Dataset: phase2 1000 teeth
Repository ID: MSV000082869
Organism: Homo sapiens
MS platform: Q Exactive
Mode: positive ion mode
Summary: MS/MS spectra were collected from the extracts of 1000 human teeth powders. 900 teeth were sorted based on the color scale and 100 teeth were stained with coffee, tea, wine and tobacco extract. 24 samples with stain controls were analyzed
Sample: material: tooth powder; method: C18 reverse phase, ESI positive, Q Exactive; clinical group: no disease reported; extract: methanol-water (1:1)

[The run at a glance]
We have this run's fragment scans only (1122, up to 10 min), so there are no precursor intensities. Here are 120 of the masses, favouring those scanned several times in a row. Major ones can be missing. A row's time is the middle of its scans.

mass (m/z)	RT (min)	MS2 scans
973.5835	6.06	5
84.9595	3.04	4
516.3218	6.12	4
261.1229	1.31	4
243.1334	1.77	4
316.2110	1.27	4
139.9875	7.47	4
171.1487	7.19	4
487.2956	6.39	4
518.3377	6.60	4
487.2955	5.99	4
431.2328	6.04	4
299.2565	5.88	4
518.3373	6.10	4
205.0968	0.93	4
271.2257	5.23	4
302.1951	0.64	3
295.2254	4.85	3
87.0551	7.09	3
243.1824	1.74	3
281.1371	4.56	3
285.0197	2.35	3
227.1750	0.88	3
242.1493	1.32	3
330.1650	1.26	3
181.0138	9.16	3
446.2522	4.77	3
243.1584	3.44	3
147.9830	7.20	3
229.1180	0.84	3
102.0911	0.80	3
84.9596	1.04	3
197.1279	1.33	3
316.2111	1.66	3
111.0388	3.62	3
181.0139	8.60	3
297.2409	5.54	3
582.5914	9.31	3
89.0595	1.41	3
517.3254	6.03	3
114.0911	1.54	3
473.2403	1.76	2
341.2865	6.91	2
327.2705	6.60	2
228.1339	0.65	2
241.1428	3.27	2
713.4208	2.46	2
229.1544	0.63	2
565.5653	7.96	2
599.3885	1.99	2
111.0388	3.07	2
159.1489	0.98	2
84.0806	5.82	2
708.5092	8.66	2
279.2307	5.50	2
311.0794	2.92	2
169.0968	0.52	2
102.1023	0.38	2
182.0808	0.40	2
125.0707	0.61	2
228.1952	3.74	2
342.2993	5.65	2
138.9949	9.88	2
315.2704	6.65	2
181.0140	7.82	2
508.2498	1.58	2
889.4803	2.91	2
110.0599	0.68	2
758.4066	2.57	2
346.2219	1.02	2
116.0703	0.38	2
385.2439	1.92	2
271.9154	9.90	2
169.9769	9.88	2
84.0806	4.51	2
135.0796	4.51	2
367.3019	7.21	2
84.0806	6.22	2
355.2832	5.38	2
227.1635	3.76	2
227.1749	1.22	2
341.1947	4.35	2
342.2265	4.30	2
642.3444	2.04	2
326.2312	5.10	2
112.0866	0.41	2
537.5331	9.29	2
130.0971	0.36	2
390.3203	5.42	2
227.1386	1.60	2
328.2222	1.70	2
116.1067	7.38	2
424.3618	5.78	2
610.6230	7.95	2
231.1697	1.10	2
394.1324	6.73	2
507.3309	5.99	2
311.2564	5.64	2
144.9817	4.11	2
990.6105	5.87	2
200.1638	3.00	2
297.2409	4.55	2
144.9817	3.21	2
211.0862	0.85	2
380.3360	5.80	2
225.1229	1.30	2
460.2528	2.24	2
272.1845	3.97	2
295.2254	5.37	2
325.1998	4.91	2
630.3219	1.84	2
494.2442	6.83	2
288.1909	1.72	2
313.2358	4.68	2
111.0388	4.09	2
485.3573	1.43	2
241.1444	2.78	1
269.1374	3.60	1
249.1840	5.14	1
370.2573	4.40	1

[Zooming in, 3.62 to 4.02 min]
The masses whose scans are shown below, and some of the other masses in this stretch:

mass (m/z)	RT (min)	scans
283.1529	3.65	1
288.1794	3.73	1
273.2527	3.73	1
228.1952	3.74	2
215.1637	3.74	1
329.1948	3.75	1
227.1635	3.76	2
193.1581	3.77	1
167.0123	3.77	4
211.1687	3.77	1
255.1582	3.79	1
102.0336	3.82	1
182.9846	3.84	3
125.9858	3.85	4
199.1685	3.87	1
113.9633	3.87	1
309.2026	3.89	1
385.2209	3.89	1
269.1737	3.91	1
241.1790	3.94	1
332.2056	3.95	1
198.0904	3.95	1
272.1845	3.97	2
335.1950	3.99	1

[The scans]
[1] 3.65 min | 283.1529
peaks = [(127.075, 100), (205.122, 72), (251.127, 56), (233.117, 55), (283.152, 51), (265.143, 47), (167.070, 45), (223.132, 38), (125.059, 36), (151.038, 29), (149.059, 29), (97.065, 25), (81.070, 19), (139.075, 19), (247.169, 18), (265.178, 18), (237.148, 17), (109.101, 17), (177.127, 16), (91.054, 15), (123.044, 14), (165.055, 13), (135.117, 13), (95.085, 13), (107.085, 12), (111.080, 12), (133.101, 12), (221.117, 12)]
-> Ion formula C15H23O5+; adduct and structure open.
Peak formulas, by exact mass: 81.070: C6H9+ | 91.054: C7H7+ | 95.085: C7H11+ | 97.065: C6H9O+ | 107.085: C8H11+ | 109.101: C8H13+ | 111.080: C7H11O+ | 123.044: C7H7O2+ | 125.059: C7H9O2+ | 127.075: C7H11O2+ | 133.101: C10H13+ | 135.117: C10H15+ | 139.075: C8H11O2+ | 149.059: C9H9O2+ | 151.038: C8H7O3+ | 165.055: C9H9O3+ | 167.070: C9H11O3+ | 177.127: C12H17O+ | 205.122: C13H17O2+ (loss of C2H6O3) | 221.117: C13H17O3+ (loss of C2H6O2) | 223.132: C13H19O3+ (loss of C2H4O2) | 233.117: C14H17O3+ | 237.148: C14H21O3+ (loss of CH2O2) | 251.127: C14H19O4+ (loss of CH4O) | 265.143: C15H21O4+ (loss of H2O) | 283.152: C15H23O5+ (precursor)

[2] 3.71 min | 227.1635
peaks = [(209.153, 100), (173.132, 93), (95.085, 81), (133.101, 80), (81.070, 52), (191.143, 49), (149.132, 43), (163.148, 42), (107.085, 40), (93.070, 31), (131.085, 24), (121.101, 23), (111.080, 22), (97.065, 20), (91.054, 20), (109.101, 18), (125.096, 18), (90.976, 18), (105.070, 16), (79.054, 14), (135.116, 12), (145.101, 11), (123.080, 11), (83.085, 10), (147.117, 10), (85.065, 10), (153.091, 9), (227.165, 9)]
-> Ion formula C13H23O3+; adduct and structure open.
Peak formulas, by exact mass: 79.054: C6H7+ | 81.070: C6H9+ | 83.085: C6H11+ | 85.065: C5H9O+ | 91.054: C7H7+ | 93.070: C7H9+ | 95.085: C7H11+ | 97.065: C6H9O+ | 105.070: C8H9+ | 107.085: C8H11+ | 109.101: C8H13+ | 111.080: C7H11O+ | 121.101: C9H13+ | 123.080: C8H11O+ | 125.096: C8H13O+ | 131.085: C10H11+ | 133.101: C10H13+ | 135.116: C10H15+ (loss of C3H8O3) | 145.101: C11H13+ | 147.117: C11H15+ | 149.132: C11H17+ (loss of C2H6O3) | 153.091: C9H13O2+ (loss of C4H10O) | 163.148: C12H19+ (loss of CH2O2 + H2O) | 173.132: C13H17+ (loss of 3 H2O) | 191.143: C13H19O+ (loss of 2 H2O) | 209.153: C13H21O2+ (loss of H2O) | 227.165: C13H23O3+ (precursor)

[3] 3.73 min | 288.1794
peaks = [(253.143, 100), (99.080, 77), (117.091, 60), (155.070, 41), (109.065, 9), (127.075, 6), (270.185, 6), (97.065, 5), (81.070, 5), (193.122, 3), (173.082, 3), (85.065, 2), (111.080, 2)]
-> C14H26NO5+; most likely C14H22O5 as [M+NH4]+. No structure assigned.
Peak formulas, by exact mass: 81.070: C6H9+ | 97.065: C6H9O+ | 99.080: C6H11O+ | 109.065: C7H9O+ | 117.091: C6H13O2+ | 127.075: C7H11O2+ | 155.070: C8H11O3+ | 253.143: C14H21O4+ (loss of H2O + NH3)

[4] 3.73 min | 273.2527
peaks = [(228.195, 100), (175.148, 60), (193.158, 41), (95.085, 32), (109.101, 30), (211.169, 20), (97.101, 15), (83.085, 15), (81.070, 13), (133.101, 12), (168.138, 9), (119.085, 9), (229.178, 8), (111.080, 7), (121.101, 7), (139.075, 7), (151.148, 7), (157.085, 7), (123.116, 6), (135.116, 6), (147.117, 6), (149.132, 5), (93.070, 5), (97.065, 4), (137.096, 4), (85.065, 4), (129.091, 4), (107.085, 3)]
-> Neutral losses: C2H7N to 228.195. By mass alone: 97.101 C7H13+, 83.085 C6H11+. No formula scored well. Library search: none.

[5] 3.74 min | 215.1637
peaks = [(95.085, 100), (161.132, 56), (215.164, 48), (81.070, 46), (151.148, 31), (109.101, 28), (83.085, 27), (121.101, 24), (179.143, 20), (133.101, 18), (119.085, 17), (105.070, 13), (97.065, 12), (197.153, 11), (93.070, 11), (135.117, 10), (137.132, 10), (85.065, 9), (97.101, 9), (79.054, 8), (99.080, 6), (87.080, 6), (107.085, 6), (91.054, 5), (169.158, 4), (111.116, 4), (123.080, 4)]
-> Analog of 3-Hydroxydecanoic acid (CCCCCCCC(O)CC(=O)O); mass difference +26.0157, +C2H2. Likely C12H22O3, observed as [M+H]+. Reads as C2H2 more (two carbons and a double bond). Treat the relationship as a lead only.
Peak formulas, by exact mass: 79.054: C6H7+ | 81.070: C6H9+ | 83.085: C6H11+ | 85.065: C5H9O+ | 87.080: C5H11O+ | 91.054: C7H7+ | 93.070: C7H9+ | 95.085: C7H11+ | 97.065: C6H9O+ | 97.101: C7H13+ | 99.080: C6H11O+ | 105.070: C8H9+ | 107.085: C8H11+ | 109.101: C8H13+ | 111.116: C8H15+ | 119.085: C9H11+ | 121.101: C9H13+ | 133.101: C10H13+ | 135.117: C10H15+ | 137.132: C10H17+ (loss of C2H6O3) | 161.132: C12H17+ (loss of 3 H2O) | 179.143: C12H19O+ (loss of 2 H2O) | 215.164: C12H23O3+ (precursor)

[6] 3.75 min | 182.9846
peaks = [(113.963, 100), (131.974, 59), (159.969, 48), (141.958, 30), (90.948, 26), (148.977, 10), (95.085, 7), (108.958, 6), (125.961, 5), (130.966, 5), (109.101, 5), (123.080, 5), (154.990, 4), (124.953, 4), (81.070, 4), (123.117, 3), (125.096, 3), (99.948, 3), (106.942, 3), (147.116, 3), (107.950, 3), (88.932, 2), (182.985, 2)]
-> Likely inorganic or metal-containing ion.

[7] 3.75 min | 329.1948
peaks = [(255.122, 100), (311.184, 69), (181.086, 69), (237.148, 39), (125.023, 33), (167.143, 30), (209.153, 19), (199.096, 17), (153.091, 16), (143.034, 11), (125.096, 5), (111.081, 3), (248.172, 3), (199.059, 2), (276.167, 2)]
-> Ion formula C17H29O6+; adduct and structure open.
Peak formulas, by exact mass: 125.023: C6H5O3+ | 125.096: C8H13O+ | 143.034: C6H7O4+ | 153.091: C9H13O2+ | 167.143: C11H19O+ | 181.086: C10H13O3+ | 199.096: C10H15O4+ | 209.153: C13H21O2+ | 237.148: C14H21O3+ (loss of C3H8O3) | 255.122: C13H19O5+ (loss of C4H10O) | 311.184: C17H27O5+ (loss of H2O)

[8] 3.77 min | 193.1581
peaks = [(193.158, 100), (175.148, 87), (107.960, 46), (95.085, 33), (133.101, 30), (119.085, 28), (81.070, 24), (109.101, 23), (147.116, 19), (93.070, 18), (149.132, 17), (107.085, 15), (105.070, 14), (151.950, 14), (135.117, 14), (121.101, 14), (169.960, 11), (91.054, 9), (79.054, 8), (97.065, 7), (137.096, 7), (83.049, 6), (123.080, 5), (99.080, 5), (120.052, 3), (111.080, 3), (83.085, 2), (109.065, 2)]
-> Ion formula C13H21O+; adduct and structure open. May be an in-source fragment.
Peak formulas, by exact mass: 79.054: C6H7+ | 81.070: C6H9+ | 83.049: C5H7O+ | 91.054: C7H7+ | 93.070: C7H9+ | 95.085: C7H11+ (loss of C6H10O) | 97.065: C6H9O+ (loss of C7H12) | 99.080: C6H11O+ (loss of C7H10) | 105.070: C8H9+ (loss of C5H12O) | 107.085: C8H11+ (loss of C5H10O) | 109.101: C8H13+ (loss of C5H8O) | 119.085: C9H11+ (loss of C4H10O) | 121.101: C9H13+ (loss of C4H8O) | 123.080: C8H11O+ (loss of C5H10) | 133.101: C10H13+ (loss of C3H8O) | 135.117: C10H15+ (loss of C3H6O) | 137.096: C9H13O+ (loss of C4H8) | 147.116: C11H15+ (loss of C2H6O) | 149.132: C11H17+ (loss of C2H4O) | 175.148: C13H19+ (loss of H2O) | 193.158: C13H21O+ (precursor)

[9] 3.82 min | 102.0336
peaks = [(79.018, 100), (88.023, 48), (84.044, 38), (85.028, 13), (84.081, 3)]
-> Ion formula probably C7H4N+. Another ion of the same compound would help confirm this. Much of the strong signal is not assigned to this ion.

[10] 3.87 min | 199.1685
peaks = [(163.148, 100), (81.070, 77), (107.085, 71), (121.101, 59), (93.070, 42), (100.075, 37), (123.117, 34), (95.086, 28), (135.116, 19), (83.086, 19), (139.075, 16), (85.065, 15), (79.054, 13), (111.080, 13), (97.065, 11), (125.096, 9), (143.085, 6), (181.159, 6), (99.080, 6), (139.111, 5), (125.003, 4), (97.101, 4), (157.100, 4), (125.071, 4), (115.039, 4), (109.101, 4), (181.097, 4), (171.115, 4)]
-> C12H23O2+; most likely C12H22O2 as [M+H]+. No structure assigned.
Peak formulas, by exact mass: 79.054: C6H7+ | 81.070: C6H9+ | 83.086: C6H11+ | 85.065: C5H9O+ | 93.070: C7H9+ | 95.086: C7H11+ | 97.065: C6H9O+ | 97.101: C7H13+ | 99.080: C6H11O+ | 107.085: C8H11+ | 111.080: C7H11O+ (loss of C5H12O) | 121.101: C9H13+ | 123.117: C9H15+ (loss of C3H8O2) | 125.096: C8H13O+ (loss of C4H10O) | 135.116: C10H15+ | 139.111: C9H15O+ (loss of C3H8O) | 163.148: C12H19+ (loss of 2 H2O) | 181.159: C12H21O+ (loss of H2O)

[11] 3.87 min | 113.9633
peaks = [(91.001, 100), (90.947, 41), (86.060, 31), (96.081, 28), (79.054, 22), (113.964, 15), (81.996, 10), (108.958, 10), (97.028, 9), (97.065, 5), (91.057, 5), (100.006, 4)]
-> No formula scored well. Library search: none.

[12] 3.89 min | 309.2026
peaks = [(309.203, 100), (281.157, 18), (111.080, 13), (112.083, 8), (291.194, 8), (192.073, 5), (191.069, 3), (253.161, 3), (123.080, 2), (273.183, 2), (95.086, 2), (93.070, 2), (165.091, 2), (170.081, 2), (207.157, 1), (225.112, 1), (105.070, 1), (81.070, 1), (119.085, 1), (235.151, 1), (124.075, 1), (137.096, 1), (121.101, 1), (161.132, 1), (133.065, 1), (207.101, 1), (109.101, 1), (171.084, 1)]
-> By mass alone: 111.080 C7H11O+, 105.070 C8H9+, 95.086 C7H11+, 93.070 C7H9+, 81.070 C6H9+. No formula scored well. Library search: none.

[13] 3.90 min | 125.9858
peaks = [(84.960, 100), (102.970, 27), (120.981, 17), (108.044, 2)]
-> Reads as calcium adduct ion (CaC3H4NO2+).

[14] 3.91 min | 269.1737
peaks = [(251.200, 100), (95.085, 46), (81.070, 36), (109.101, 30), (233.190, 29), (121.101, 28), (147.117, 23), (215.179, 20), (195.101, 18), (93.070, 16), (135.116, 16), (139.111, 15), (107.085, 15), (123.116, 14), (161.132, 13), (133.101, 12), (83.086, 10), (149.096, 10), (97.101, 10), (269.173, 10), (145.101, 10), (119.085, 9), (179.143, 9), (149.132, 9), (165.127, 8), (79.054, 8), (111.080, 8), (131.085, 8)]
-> Ion formula C15H25O4+; adduct and structure open.
Peak formulas, by exact mass: 79.054: C6H7+ | 81.070: C6H9+ | 83.086: C6H11+ | 93.070: C7H9+ | 95.085: C7H11+ | 97.101: C7H13+ | 107.085: C8H11+ | 109.101: C8H13+ | 111.080: C7H11O+ | 119.085: C9H11+ | 121.101: C9H13+ | 123.116: C9H15+ | 131.085: C10H11+ | 133.101: C10H13+ | 135.116: C10H15+ | 139.111: C9H15O+ | 145.101: C11H13+ | 147.117: C11H15+ | 149.096: C10H13O+ | 149.132: C11H17+ | 161.132: C12H17+ | 165.127: C11H17O+ | 179.143: C12H19O+ (loss of C3H6O3) | 195.101: C11H15O3+ (loss of C4H10O) | 269.173: C15H25O4+ (precursor)

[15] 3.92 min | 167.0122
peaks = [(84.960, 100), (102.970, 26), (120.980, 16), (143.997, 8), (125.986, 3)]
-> Likely inorganic or metal-containing ion.

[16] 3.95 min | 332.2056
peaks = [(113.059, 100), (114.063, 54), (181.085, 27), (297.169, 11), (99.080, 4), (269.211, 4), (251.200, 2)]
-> Ion formula probably C16H30NO6+.
Peak formulas, by exact mass: 99.080: C6H11O+ | 113.059: C6H9O2+ | 181.085: C10H13O3+ | 297.169: C16H25O5+ (loss of H2O + NH3)

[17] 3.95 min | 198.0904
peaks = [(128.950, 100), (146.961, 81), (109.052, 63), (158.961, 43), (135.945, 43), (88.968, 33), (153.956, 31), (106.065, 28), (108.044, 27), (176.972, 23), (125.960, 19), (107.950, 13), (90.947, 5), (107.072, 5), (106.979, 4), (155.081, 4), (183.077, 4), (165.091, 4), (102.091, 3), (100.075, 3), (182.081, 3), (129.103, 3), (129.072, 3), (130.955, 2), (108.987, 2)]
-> By mass alone: 108.044 C6H6NO+, 106.065 C7H8N+. No formula scored well. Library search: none.

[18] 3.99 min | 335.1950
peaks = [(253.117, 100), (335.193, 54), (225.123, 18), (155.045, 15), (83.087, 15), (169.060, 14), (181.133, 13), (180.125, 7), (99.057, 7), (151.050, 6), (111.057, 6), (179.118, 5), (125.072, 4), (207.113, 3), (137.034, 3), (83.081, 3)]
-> By mass alone: 169.060 C7H9N2O3+, 155.045 C6H7N2O3+. Ranked ion formulas (unconfirmed): C18H27N2O4+, score 0.29. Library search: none.

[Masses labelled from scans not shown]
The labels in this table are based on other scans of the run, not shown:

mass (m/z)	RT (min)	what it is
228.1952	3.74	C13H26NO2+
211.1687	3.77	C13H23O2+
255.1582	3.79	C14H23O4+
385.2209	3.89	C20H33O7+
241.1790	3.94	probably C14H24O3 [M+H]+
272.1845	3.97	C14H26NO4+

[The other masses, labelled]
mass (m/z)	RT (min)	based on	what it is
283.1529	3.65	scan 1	C15H23O5+
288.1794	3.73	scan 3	probably C14H22O5 [M+NH4]+
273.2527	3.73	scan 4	unknown
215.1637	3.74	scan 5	probably C12H22O3 [M+H]+
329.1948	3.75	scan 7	C17H29O6+
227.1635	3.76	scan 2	C13H23O3+
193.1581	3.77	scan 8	C13H21O+
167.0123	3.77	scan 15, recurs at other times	probably an inorganic or metal-containing ion (perhaps background, or a peak's tail)
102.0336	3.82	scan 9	tentatively C7H4N+ (the spectrum may be mixed)
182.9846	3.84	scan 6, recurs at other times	probably an inorganic or metal-containing ion (perhaps background, or a peak's tail)
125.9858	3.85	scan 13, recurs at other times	probably a calcium adduct ion (perhaps background, or a peak's tail)
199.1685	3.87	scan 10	probably C12H22O2 [M+H]+
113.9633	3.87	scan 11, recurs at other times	unknown (perhaps background, or a peak's tail)
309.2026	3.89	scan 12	unknown
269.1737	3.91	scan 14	C15H25O4+
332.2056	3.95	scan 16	tentatively C16H30NO6+
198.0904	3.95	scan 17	unknown
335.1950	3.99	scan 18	unknown